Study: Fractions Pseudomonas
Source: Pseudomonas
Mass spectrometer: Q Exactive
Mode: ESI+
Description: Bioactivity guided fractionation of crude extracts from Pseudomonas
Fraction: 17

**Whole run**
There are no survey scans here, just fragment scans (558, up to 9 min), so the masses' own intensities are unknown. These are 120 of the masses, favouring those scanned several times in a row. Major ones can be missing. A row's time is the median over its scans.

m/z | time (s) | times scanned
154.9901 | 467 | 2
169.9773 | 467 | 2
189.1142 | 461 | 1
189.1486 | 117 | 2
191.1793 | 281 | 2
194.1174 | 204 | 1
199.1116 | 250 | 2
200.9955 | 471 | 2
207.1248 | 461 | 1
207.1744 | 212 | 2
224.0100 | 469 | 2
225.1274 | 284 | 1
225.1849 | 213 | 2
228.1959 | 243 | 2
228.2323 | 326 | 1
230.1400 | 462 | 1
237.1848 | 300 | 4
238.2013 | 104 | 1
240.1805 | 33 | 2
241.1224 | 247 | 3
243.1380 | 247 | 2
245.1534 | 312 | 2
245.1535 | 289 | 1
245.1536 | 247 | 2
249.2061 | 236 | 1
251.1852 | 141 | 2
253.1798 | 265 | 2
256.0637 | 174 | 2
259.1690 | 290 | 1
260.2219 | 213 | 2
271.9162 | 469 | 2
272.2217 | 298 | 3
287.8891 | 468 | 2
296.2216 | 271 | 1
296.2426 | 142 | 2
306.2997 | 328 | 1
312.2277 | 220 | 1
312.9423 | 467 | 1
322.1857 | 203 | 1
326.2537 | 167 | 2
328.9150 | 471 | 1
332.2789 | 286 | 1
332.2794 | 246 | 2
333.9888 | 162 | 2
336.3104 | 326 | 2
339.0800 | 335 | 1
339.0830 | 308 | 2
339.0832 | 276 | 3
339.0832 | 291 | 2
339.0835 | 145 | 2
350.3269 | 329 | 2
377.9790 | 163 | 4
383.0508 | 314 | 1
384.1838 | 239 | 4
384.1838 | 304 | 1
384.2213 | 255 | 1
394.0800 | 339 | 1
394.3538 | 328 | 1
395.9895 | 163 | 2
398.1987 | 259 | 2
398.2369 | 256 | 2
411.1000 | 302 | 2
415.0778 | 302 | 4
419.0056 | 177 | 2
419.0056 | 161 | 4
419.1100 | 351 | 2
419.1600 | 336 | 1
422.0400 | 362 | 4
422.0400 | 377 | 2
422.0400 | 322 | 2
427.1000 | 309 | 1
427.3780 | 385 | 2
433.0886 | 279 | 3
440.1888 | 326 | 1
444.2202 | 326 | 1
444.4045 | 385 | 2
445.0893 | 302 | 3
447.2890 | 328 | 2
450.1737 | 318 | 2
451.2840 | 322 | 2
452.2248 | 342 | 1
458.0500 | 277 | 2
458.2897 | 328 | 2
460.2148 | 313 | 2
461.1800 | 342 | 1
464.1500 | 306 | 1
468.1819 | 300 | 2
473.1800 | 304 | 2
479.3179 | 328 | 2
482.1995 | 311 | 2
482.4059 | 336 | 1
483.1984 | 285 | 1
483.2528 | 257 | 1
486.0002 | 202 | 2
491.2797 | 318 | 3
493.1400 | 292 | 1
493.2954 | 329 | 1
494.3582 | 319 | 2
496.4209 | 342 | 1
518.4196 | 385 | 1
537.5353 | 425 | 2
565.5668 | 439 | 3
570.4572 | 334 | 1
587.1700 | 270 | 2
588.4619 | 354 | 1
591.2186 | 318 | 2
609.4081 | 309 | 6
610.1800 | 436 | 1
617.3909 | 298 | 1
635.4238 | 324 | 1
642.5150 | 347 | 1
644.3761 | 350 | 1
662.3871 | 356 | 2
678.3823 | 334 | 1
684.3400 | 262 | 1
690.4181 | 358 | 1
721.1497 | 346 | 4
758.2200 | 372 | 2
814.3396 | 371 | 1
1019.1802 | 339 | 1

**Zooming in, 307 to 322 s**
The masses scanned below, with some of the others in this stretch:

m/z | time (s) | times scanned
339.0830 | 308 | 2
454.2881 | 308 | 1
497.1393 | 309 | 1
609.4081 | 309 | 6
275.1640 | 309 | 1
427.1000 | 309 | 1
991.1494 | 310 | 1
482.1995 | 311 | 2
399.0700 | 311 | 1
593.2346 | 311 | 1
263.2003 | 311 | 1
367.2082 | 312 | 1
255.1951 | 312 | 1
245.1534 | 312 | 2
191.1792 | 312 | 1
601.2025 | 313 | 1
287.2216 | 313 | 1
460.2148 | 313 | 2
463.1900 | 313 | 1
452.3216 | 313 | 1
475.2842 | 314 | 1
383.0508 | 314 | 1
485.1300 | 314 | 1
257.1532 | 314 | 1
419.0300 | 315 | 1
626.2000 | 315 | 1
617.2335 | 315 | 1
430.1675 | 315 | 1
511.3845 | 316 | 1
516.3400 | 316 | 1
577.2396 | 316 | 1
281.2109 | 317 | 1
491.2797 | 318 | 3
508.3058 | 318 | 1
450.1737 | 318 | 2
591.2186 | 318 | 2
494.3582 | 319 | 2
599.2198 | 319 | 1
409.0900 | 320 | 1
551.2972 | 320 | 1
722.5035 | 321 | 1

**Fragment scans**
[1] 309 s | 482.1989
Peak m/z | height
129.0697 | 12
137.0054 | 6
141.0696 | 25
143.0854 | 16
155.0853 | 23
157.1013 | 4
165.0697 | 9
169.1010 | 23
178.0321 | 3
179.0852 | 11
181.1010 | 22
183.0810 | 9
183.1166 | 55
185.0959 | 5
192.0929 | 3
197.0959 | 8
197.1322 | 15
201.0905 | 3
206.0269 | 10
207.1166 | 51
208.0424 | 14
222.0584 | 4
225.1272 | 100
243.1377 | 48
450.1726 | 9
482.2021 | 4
C27H32NO5S+; most likely C27H31NO5S as [M+H]+. No structure assigned.
Peaks: m/z 129.0697 C10H9+; m/z 137.0054 C7H5OS+; m/z 141.0696 C11H9+; m/z 143.0854 C11H11+; m/z 155.0853 C12H11+; m/z 165.0697 C13H9+; m/z 169.1010 C13H13+; m/z 179.0852 C14H11+; m/z 181.1010 C14H13+; m/z 183.0810 C13H11O+; m/z 183.1166 C14H15+; m/z 185.0959 C13H13O+; m/z 197.0959 C14H13O+; m/z 197.1322 C15H17+; m/z 206.0269 C10H8NO2S+; m/z 207.1166 C16H15+; m/z 208.0424 C10H10NO2S+; m/z 225.1272 C16H17O+; m/z 243.1377 C16H19O2+; m/z 450.1726 C26H28NO4S+ loss of CH4O; m/z 482.2021 C27H32NO5S+ precursor

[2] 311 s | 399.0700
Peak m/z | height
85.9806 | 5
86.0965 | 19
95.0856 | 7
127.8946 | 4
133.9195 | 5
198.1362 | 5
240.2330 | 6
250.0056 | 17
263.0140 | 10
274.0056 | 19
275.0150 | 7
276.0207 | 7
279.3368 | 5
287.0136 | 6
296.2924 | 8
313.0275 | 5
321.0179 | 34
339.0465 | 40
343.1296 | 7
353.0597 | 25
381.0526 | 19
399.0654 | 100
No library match. Formula: undetermined. Small ions: 95.0856 C7H11+, 86.0965 C5H12N+. Possible markers: 86.0965 (leucine or isoleucine immonium).

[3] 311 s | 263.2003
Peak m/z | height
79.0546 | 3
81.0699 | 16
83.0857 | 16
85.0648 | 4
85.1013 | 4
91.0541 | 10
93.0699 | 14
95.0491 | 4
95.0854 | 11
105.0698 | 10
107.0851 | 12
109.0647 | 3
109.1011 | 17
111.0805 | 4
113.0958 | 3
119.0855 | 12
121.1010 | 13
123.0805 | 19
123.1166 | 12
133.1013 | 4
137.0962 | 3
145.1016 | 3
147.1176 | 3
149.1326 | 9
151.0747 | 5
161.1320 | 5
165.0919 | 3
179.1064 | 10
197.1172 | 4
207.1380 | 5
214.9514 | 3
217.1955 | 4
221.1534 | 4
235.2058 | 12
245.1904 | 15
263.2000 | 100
Composition C17H27O2+; not identified further.
Peaks: m/z 79.0546 C6H7+ loss of C11H20O2; m/z 81.0699 C6H9+ loss of C11H18O2; m/z 83.0857 C6H11+ loss of C11H16O2; m/z 85.0648 C5H9O+ loss of C12H18O; m/z 85.1013 C6H13+ loss of C11H14O2; m/z 91.0541 C7H7+ loss of C10H20O2; m/z 93.0699 C7H9+ loss of C10H18O2; m/z 95.0491 C6H7O+ loss of C11H20O; m/z 95.0854 C7H11+ loss of C10H16O2; m/z 105.0698 C8H9+ loss of C9H18O2; m/z 107.0851 C8H11+ loss of C9H16O2; m/z 109.0647 C7H9O+ loss of C10H18O; m/z 109.1011 C8H13+ loss of C9H14O2; m/z 111.0805 C7H11O+ loss of C10H16O; m/z 113.0958 C7H13O+ loss of C10H14O; m/z 119.0855 C9H11+ loss of C8H16O2; m/z 121.1010 C9H13+ loss of C8H14O2; m/z 123.0805 C8H11O+ loss of C9H16O; m/z 123.1166 C9H15+ loss of C8H12O2; m/z 133.1013 C10H13+ loss of C7H14O2; m/z 137.0962 C9H13O+ loss of C8H14O; m/z 145.1016 C11H13+ loss of C6H14O2; m/z 147.1176 C11H15+ loss of C6H12O2; m/z 149.1326 C11H17+ loss of C6H10O2; m/z 151.0747 C9H11O2+ loss of C8H16; m/z 161.1320 C12H17+ loss of C5H10O2; m/z 165.0919 C10H13O2+ loss of C7H14; m/z 179.1064 C11H15O2+ loss of C6H12; m/z 207.1380 C13H19O2+ loss of C4H8; m/z 217.1955 C16H25+ loss of CH2O2; m/z 221.1534 C14H21O2+ loss of C3H6; m/z 235.2058 C16H27O+ loss of CO; m/z 245.1904 C17H25O+ loss of H2O; m/z 263.2000 C17H27O2+ precursor

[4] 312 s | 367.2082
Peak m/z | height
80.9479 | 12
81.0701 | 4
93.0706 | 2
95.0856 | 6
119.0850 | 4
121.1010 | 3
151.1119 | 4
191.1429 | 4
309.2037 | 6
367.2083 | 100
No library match. Formula: undetermined. Small ions: 151.1119 C10H15O+, 121.1010 C9H13+, 119.0850 C9H11+, 95.0856 C7H11+, 93.0706 C7H9+, 81.0701 C6H9+.

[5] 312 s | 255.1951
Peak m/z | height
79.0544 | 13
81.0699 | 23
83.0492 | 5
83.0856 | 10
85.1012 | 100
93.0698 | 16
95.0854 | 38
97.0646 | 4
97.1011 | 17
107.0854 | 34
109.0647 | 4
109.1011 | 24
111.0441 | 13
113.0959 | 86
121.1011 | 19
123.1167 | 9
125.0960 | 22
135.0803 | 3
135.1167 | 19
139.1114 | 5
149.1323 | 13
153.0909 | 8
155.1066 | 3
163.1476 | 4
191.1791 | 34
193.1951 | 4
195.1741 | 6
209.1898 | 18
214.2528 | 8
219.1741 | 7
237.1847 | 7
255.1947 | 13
Composition C15H27O3+; not identified further.
Peaks: m/z 79.0544 C6H7+ loss of C9H20O3; m/z 81.0699 C6H9+ loss of C9H18O3; m/z 83.0492 C5H7O+ loss of C10H20O2; m/z 83.0856 C6H11+ loss of C9H16O3; m/z 85.1012 C6H13+ loss of C9H14O3; m/z 93.0698 C7H9+ loss of C8H18O3; m/z 95.0854 C7H11+ loss of C8H16O3; m/z 97.0646 C6H9O+ loss of C9H18O2; m/z 97.1011 C7H13+ loss of C8H14O3; m/z 107.0854 C8H11+ loss of C7H16O3; m/z 109.0647 C7H9O+ loss of C8H18O2; m/z 109.1011 C8H13+ loss of C7H14O3; m/z 111.0441 C6H7O2+ loss of C9H20O; m/z 113.0959 C7H13O+ loss of C8H14O2; m/z 121.1011 C9H13+ loss of C6H14O3; m/z 123.1167 C9H15+ loss of C6H12O3; m/z 125.0960 C8H13O+ loss of C7H14O2; m/z 135.1167 C10H15+ loss of C5H12O3; m/z 139.1114 C9H15O+ loss of C6H12O2; m/z 149.1323 C11H17+ loss of C4H10O3; m/z 153.0909 C9H13O2+ loss of C6H14O; m/z 191.1791 C14H23+ loss of CH2O2 + H2O; m/z 195.1741 C13H23O+ loss of C2H4O2; m/z 209.1898 C14H25O+ loss of CH2O2; m/z 219.1741 C15H23O+ loss of 2 H2O; m/z 237.1847 C15H25O2+ loss of H2O; m/z 255.1947 C15H27O3+ precursor

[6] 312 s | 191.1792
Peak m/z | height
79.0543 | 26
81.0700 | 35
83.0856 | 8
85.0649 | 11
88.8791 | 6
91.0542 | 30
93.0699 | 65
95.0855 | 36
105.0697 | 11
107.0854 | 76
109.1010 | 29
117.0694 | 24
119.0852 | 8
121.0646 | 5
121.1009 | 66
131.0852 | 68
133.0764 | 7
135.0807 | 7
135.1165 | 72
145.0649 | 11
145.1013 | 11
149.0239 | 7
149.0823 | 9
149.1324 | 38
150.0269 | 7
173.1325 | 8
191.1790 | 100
Composition C14H23+; not identified further.
Peaks: m/z 79.0543 C6H7+ loss of C8H16; m/z 81.0700 C6H9+ loss of C8H14; m/z 83.0856 C6H11+ loss of C8H12; m/z 91.0542 C7H7+ loss of C7H16; m/z 93.0699 C7H9+ loss of C7H14; m/z 95.0855 C7H11+ loss of C7H12; m/z 105.0697 C8H9+ loss of C6H14; m/z 107.0854 C8H11+ loss of C6H12; m/z 109.1010 C8H13+ loss of C6H10; m/z 119.0852 C9H11+ loss of C5H12; m/z 121.1009 C9H13+ loss of C5H10; m/z 135.1165 C10H15+ loss of C4H8; m/z 149.1324 C11H17+ loss of C3H6; m/z 191.1790 C14H23+ precursor

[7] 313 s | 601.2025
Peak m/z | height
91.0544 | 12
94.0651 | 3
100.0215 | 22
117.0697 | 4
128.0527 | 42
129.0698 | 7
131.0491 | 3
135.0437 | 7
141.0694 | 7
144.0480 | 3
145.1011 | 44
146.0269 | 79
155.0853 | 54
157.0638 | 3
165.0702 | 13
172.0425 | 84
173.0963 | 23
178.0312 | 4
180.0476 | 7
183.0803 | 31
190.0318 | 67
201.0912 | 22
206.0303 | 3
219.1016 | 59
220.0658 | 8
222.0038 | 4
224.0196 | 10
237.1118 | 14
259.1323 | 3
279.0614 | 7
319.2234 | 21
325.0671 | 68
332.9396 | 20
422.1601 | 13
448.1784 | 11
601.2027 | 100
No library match. Formula: undetermined. Small ions: 155.0853 C12H11+, 145.1011 C11H13+, 141.0694 C11H9+, 129.0698 C10H9+, 91.0544 C7H7+.

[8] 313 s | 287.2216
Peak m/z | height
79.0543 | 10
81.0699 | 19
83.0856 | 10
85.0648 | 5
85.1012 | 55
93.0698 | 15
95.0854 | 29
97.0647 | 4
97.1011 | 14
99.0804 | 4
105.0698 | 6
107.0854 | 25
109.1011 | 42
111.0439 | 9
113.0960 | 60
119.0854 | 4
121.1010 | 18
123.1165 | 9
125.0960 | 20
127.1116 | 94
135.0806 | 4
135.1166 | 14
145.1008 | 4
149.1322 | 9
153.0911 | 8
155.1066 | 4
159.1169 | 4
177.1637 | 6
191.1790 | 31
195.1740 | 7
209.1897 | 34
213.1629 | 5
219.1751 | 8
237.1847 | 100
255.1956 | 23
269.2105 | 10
C16H31O4+; most likely C16H30O4 as [M+H]+. No structure assigned.
Peaks: m/z 79.0543 C6H7+; m/z 81.0699 C6H9+; m/z 83.0856 C6H11+; m/z 85.0648 C5H9O+; m/z 85.1012 C6H13+; m/z 93.0698 C7H9+; m/z 95.0854 C7H11+ loss of C9H20O4; m/z 97.1011 C7H13+ loss of C9H18O4; m/z 105.0698 C8H9+; m/z 107.0854 C8H11+; m/z 109.1011 C8H13+ loss of C8H18O4; m/z 111.0439 C6H7O2+; m/z 113.0960 C7H13O+ loss of C9H18O3; m/z 121.1010 C9H13+; m/z 123.1165 C9H15+ loss of C7H16O4; m/z 125.0960 C8H13O+ loss of C8H18O3; m/z 127.1116 C8H15O+ loss of C8H16O3; m/z 135.1166 C10H15+; m/z 145.1008 C11H13+; m/z 149.1322 C11H17+; m/z 153.0911 C9H13O2+; m/z 155.1066 C9H15O2+ loss of C7H16O2; m/z 177.1637 C13H21+; m/z 191.1790 C14H23+; m/z 195.1740 C13H23O+ loss of C3H8O3; m/z 209.1897 C14H25O+ loss of C2H6O3; m/z 219.1751 C15H23O+; m/z 237.1847 C15H25O2+; m/z 255.1956 C15H27O3+ loss of CH4O; m/z 269.2105 C16H29O3+ loss of H2O

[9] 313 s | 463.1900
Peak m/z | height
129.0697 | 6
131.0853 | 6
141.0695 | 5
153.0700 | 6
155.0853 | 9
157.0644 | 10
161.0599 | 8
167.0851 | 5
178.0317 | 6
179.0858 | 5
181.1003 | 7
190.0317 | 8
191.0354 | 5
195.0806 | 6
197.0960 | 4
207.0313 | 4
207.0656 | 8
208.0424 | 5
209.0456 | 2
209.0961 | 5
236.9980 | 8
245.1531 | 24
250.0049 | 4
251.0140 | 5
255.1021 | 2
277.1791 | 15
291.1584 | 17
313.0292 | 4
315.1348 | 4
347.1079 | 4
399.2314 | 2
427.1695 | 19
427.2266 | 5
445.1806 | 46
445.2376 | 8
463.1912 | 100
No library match. Formula candidates: C19H31N2O11+, score 0.32; C23H31N2O6S+, score 0.22. Neutral losses: H2O to 445.1806, 2 H2O to 427.1695. Small ions: 155.0853 C12H11+, 141.0695 C11H9+, 131.0853 C10H11+, 129.0697 C10H9+.

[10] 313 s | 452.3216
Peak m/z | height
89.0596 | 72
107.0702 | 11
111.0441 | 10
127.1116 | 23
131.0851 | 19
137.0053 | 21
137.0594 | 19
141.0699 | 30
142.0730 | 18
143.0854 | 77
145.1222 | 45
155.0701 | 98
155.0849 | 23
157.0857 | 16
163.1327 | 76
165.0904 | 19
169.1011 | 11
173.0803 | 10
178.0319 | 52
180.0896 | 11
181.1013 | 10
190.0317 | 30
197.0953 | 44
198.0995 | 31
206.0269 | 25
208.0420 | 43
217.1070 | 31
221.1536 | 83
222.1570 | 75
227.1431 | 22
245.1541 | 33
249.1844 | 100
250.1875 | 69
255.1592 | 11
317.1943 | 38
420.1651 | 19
Best ion formula, uncertain: C22H46NO8+.
Peaks: m/z 89.0596 C4H9O2+; m/z 107.0702 C4H11O3+; m/z 111.0441 C6H7O2+; m/z 127.1116 C8H15O+; m/z 131.0851 C10H11+; m/z 137.0594 C8H9O2+; m/z 141.0699 C11H9+; m/z 143.0854 C11H11+; m/z 145.1222 C8H17O2+; m/z 155.0701 C8H11O3+; m/z 155.0849 C12H11+; m/z 157.0857 C8H13O3+; m/z 163.1327 C8H19O3+; m/z 165.0904 C10H13O2+; m/z 169.1011 C13H13+; m/z 173.0803 C8H13O4+; m/z 181.1013 C14H13+; m/z 197.0953 C14H13O+; m/z 217.1070 C10H17O5+; m/z 221.1536 C14H21O2+; m/z 227.1431 C16H19O+; m/z 245.1541 C16H21O2+

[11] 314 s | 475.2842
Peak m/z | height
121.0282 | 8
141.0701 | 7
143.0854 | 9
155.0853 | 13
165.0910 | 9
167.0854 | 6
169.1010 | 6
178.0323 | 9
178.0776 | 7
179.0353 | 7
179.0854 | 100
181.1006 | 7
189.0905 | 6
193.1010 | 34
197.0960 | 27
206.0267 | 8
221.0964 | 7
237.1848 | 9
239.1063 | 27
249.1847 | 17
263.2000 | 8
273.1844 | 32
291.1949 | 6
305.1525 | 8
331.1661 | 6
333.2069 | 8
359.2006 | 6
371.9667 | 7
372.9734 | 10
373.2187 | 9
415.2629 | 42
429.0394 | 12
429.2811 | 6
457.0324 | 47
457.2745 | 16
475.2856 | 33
Best ion formula, uncertain: C31H39O4+.
Peaks: m/z 121.0282 C7H5O2+; m/z 141.0701 C11H9+; m/z 143.0854 C11H11+; m/z 155.0853 C12H11+; m/z 165.0910 C10H13O2+; m/z 167.0854 C13H11+; m/z 169.1010 C13H13+; m/z 179.0854 C14H11+; m/z 181.1006 C14H13+; m/z 189.0905 C12H13O2+; m/z 193.1010 C15H13+; m/z 197.0960 C14H13O+; m/z 221.0964 C16H13O+; m/z 237.1848 C15H25O2+; m/z 239.1063 C16H15O2+; m/z 249.1847 C16H25O2+; m/z 263.2000 C17H27O2+; m/z 273.1844 C18H25O2+; m/z 291.1949 C18H27O3+ loss of C13H12O; m/z 305.1525 C21H21O2+ loss of C10H18O2; m/z 333.2069 C20H29O4+ loss of C11H10; m/z 359.2006 C25H27O2+ loss of C6H12O2; m/z 415.2629 C29H35O2+ loss of C2H4O2; m/z 457.2745 C31H37O3+ loss of H2O; m/z 475.2856 C31H39O4+ precursor

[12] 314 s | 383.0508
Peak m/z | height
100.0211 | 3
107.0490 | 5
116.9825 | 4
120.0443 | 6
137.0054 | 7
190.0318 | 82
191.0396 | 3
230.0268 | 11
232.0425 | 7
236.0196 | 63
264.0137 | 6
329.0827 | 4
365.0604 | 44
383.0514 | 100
C19H15N2O3S2+; most likely C19H14N2O3S2 as [M+H]+. No structure assigned.
Structure candidates for C19H14N2O3S2 [M+H]+, most likely first: O=C1N=C(c2ccccc2O)SC1Cc1csc(-c2ccccc2O)n1 (in silico): 0.08; O=C1N=C(c2ccc(O)cc2)SC1Cc1csc(-c2ccc(O)cc2)n1 (in silico): 0.03; something else: 0.89
Peaks: m/z 107.0490 C7H7O+; m/z 116.9825 C4H5S2+; m/z 120.0443 C7H6NO+; m/z 137.0054 C7H5OS+; m/z 190.0318 C10H8NOS+ loss of C9H7NO2S; m/z 230.0268 C12H8NO2S+ loss of C7H7NOS; m/z 232.0425 C12H10NO2S+ loss of C7H5NOS; m/z 236.0196 C11H10NOS2+ loss of C8H5NO2; m/z 264.0137 C12H10NO2S2+ loss of C7H5NO; m/z 383.0514 C19H15N2O3S2+ precursor

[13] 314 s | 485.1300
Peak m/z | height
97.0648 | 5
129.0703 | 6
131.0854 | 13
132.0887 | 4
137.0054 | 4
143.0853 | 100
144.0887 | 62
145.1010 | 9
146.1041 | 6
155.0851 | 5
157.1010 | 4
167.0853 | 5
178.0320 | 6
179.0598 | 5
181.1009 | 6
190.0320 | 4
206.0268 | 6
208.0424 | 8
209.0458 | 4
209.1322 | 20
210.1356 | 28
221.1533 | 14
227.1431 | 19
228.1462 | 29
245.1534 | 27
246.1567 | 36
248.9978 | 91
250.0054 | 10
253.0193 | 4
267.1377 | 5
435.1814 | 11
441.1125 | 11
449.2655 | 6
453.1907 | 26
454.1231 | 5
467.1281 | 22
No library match. Formula: undetermined. Small ions: 145.1010 C11H13+, 143.0853 C11H11+, 131.0854 C10H11+, 129.0703 C10H9+, 97.0648 C6H9O+.

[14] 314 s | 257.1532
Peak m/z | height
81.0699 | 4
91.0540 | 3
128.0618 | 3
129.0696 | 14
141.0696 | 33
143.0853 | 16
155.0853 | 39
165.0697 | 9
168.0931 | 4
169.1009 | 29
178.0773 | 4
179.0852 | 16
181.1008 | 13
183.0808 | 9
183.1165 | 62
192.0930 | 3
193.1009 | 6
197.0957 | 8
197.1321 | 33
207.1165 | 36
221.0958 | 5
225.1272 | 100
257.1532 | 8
Composition C17H21O2+; not identified further.
Peaks: m/z 81.0699 C6H9+ loss of C11H12O2; m/z 129.0696 C10H9+ loss of C7H12O2; m/z 141.0696 C11H9+ loss of C6H12O2; m/z 143.0853 C11H11+ loss of C6H10O2; m/z 155.0853 C12H11+ loss of C5H10O2; m/z 169.1009 C13H13+ loss of C4H8O2; m/z 179.0852 C14H11+; m/z 181.1008 C14H13+ loss of C3H8O2; m/z 183.0808 C13H11O+ loss of C4H10O; m/z 183.1165 C14H15+ loss of C3H6O2; m/z 193.1009 C15H13+; m/z 197.0957 C14H13O+ loss of C3H8O; m/z 197.1321 C15H17+ loss of C2H4O2; m/z 207.1165 C16H15+; m/z 225.1272 C16H17O+ loss of CH4O; m/z 257.1532 C17H21O2+ precursor

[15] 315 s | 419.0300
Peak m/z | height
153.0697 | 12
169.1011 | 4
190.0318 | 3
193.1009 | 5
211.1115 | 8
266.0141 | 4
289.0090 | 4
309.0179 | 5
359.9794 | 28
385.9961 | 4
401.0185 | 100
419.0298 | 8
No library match. Formula candidates: C16H16KN2O7S+, score 0.09. Neutral losses: H2O to 401.0185.

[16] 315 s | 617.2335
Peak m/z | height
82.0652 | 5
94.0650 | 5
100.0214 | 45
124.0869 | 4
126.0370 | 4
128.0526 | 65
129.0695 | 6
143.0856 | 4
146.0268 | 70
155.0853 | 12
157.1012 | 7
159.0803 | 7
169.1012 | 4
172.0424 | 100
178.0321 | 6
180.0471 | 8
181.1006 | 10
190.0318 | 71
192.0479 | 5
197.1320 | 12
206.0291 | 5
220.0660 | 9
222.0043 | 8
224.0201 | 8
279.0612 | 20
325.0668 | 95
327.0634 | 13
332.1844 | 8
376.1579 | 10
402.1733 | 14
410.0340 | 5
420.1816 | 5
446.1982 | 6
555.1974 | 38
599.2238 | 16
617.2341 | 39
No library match. Formula: undetermined. Neutral losses: H2O to 599.2238. Small ions: 157.1012 C12H13+, 155.0853 C12H11+, 129.0695 C10H9+, 94.0650 C6H8N+.

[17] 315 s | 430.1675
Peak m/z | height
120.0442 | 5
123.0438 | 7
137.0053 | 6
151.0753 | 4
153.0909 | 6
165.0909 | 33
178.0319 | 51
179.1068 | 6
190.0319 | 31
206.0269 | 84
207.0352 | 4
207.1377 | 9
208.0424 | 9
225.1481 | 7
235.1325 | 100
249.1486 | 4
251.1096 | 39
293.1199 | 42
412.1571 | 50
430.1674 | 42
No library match. Formula candidates: C23H28NO5S+, score 0.87. Under C23H28NO5S+: peaks explained: 412.1571 C23H26NO4S+, 293.1199 C16H21O3S+, 251.1096 C14H19O2S+, 249.1486 C15H21O3+, 235.1325 C14H19O3+, 225.1481 C13H21O3+, 208.0424 C10H10NO2S+, 207.1377 C13H19O2+, 206.0269 C10H8NO2S+, 190.0319 C10H8NOS+, 179.1068 C11H15O2+, 178.0319 C9H8NOS+, 165.0909 C10H13O2+, 153.0909 C9H13O2+, 137.0053 C7H5OS+, 123.0438 C7H7O2+, 120.0442 C7H6NO+. Neutral losses: H2O to 412.1571.

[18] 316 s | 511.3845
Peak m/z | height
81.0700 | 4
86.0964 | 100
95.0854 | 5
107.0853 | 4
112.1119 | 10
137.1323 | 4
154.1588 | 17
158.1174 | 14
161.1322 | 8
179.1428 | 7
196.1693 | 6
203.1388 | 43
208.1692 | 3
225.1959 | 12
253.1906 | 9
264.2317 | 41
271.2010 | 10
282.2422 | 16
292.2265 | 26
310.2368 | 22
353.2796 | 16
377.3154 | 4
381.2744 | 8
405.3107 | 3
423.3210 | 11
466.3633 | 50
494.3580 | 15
C27H51N4O5+; most likely C27H47N3O5 as [M+NH4]+. No structure assigned.
Peaks: m/z 81.0700 C6H9+; m/z 86.0964 C5H12N+; m/z 95.0854 C7H11+; m/z 112.1119 C7H14N+; m/z 137.1323 C10H17+; m/z 154.1588 C10H20N+; m/z 158.1174 C8H16NO2+; m/z 161.1322 C12H17+; m/z 179.1428 C12H19O+; m/z 196.1693 C12H22NO+; m/z 203.1388 C9H19N2O3+; m/z 225.1959 C13H25N2O+; m/z 253.1906 C14H25N2O2+; m/z 264.2317 C17H30NO+; m/z 271.2010 C14H27N2O3+; m/z 282.2422 C17H32NO2+; m/z 292.2265 C18H30NO2+; m/z 310.2368 C18H32NO3+; m/z 353.2796 C20H37N2O3+ loss of C7H14N2O2; m/z 377.3154 C23H41N2O2+ loss of C4H10N2O3; m/z 381.2744 C21H37N2O4+ loss of C6H14N2O; m/z 423.3210 C24H43N2O4+ loss of C3H8N2O; m/z 466.3633 C26H48N3O4+ loss of CH3NO; m/z 494.3580 C27H48N3O5+ loss of NH3

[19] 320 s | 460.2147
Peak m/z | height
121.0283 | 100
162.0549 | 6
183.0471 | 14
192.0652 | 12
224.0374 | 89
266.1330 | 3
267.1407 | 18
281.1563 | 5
C25H34NO5S+; most likely C25H33NO5S as [M+H]+. No structure assigned.
Peaks: m/z 121.0283 C7H5O2+; m/z 162.0549 C9H8NO2+; m/z 183.0471 C9H11O2S+; m/z 192.0652 C10H10NO3+; m/z 224.0374 C10H10NO3S+; m/z 267.1407 C15H23O2S+ loss of C10H11NO3; m/z 281.1563 C16H25O2S+ loss of C9H9NO3

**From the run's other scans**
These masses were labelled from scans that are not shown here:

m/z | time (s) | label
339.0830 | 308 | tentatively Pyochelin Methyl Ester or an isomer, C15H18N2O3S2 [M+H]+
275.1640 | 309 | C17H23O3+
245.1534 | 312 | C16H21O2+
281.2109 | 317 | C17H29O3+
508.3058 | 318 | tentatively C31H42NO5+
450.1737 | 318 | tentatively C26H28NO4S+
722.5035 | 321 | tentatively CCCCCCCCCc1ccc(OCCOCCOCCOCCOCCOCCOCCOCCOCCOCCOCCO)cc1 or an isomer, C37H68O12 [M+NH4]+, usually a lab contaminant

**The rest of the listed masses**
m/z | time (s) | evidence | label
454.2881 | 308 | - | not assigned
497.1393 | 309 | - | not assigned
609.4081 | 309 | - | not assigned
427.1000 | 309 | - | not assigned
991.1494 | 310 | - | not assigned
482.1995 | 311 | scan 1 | probably C27H31NO5S [M+H]+
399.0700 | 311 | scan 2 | not assigned
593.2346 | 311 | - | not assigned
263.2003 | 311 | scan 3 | C17H27O2+
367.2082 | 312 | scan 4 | not assigned
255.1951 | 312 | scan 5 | C15H27O3+
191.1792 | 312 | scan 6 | C14H23+
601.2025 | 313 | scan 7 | not assigned
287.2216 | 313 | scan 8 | probably C16H30O4 [M+H]+
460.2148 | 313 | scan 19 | probably C25H33NO5S [M+H]+
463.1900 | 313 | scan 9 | not assigned
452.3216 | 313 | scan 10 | tentatively C22H46NO8+
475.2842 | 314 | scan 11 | tentatively C31H39O4+
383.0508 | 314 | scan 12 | probably C19H14N2O3S2 [M+H]+
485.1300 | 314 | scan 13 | not assigned
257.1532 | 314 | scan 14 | C17H21O2+
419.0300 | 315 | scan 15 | not assigned
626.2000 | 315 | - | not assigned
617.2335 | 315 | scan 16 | not assigned
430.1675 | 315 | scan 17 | not assigned
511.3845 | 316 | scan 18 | probably C27H47N3O5 [M+NH4]+
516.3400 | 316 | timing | probably [M+Na]+ of the molecule that gives 511.3845 (C27H47N3O5)
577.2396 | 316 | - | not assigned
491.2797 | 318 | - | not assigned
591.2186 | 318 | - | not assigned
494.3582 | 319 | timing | probably [M+H]+ of the molecule that gives 511.3845 (C27H47N3O5)
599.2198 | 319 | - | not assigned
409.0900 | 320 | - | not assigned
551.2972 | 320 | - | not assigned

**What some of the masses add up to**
- At 316 s, 3 masses probably come from one molecule, C27H47N3O5: 511.3845 [M+NH4]+, 494.3582 [M+H]+ and 516.3400 [M+Na]+.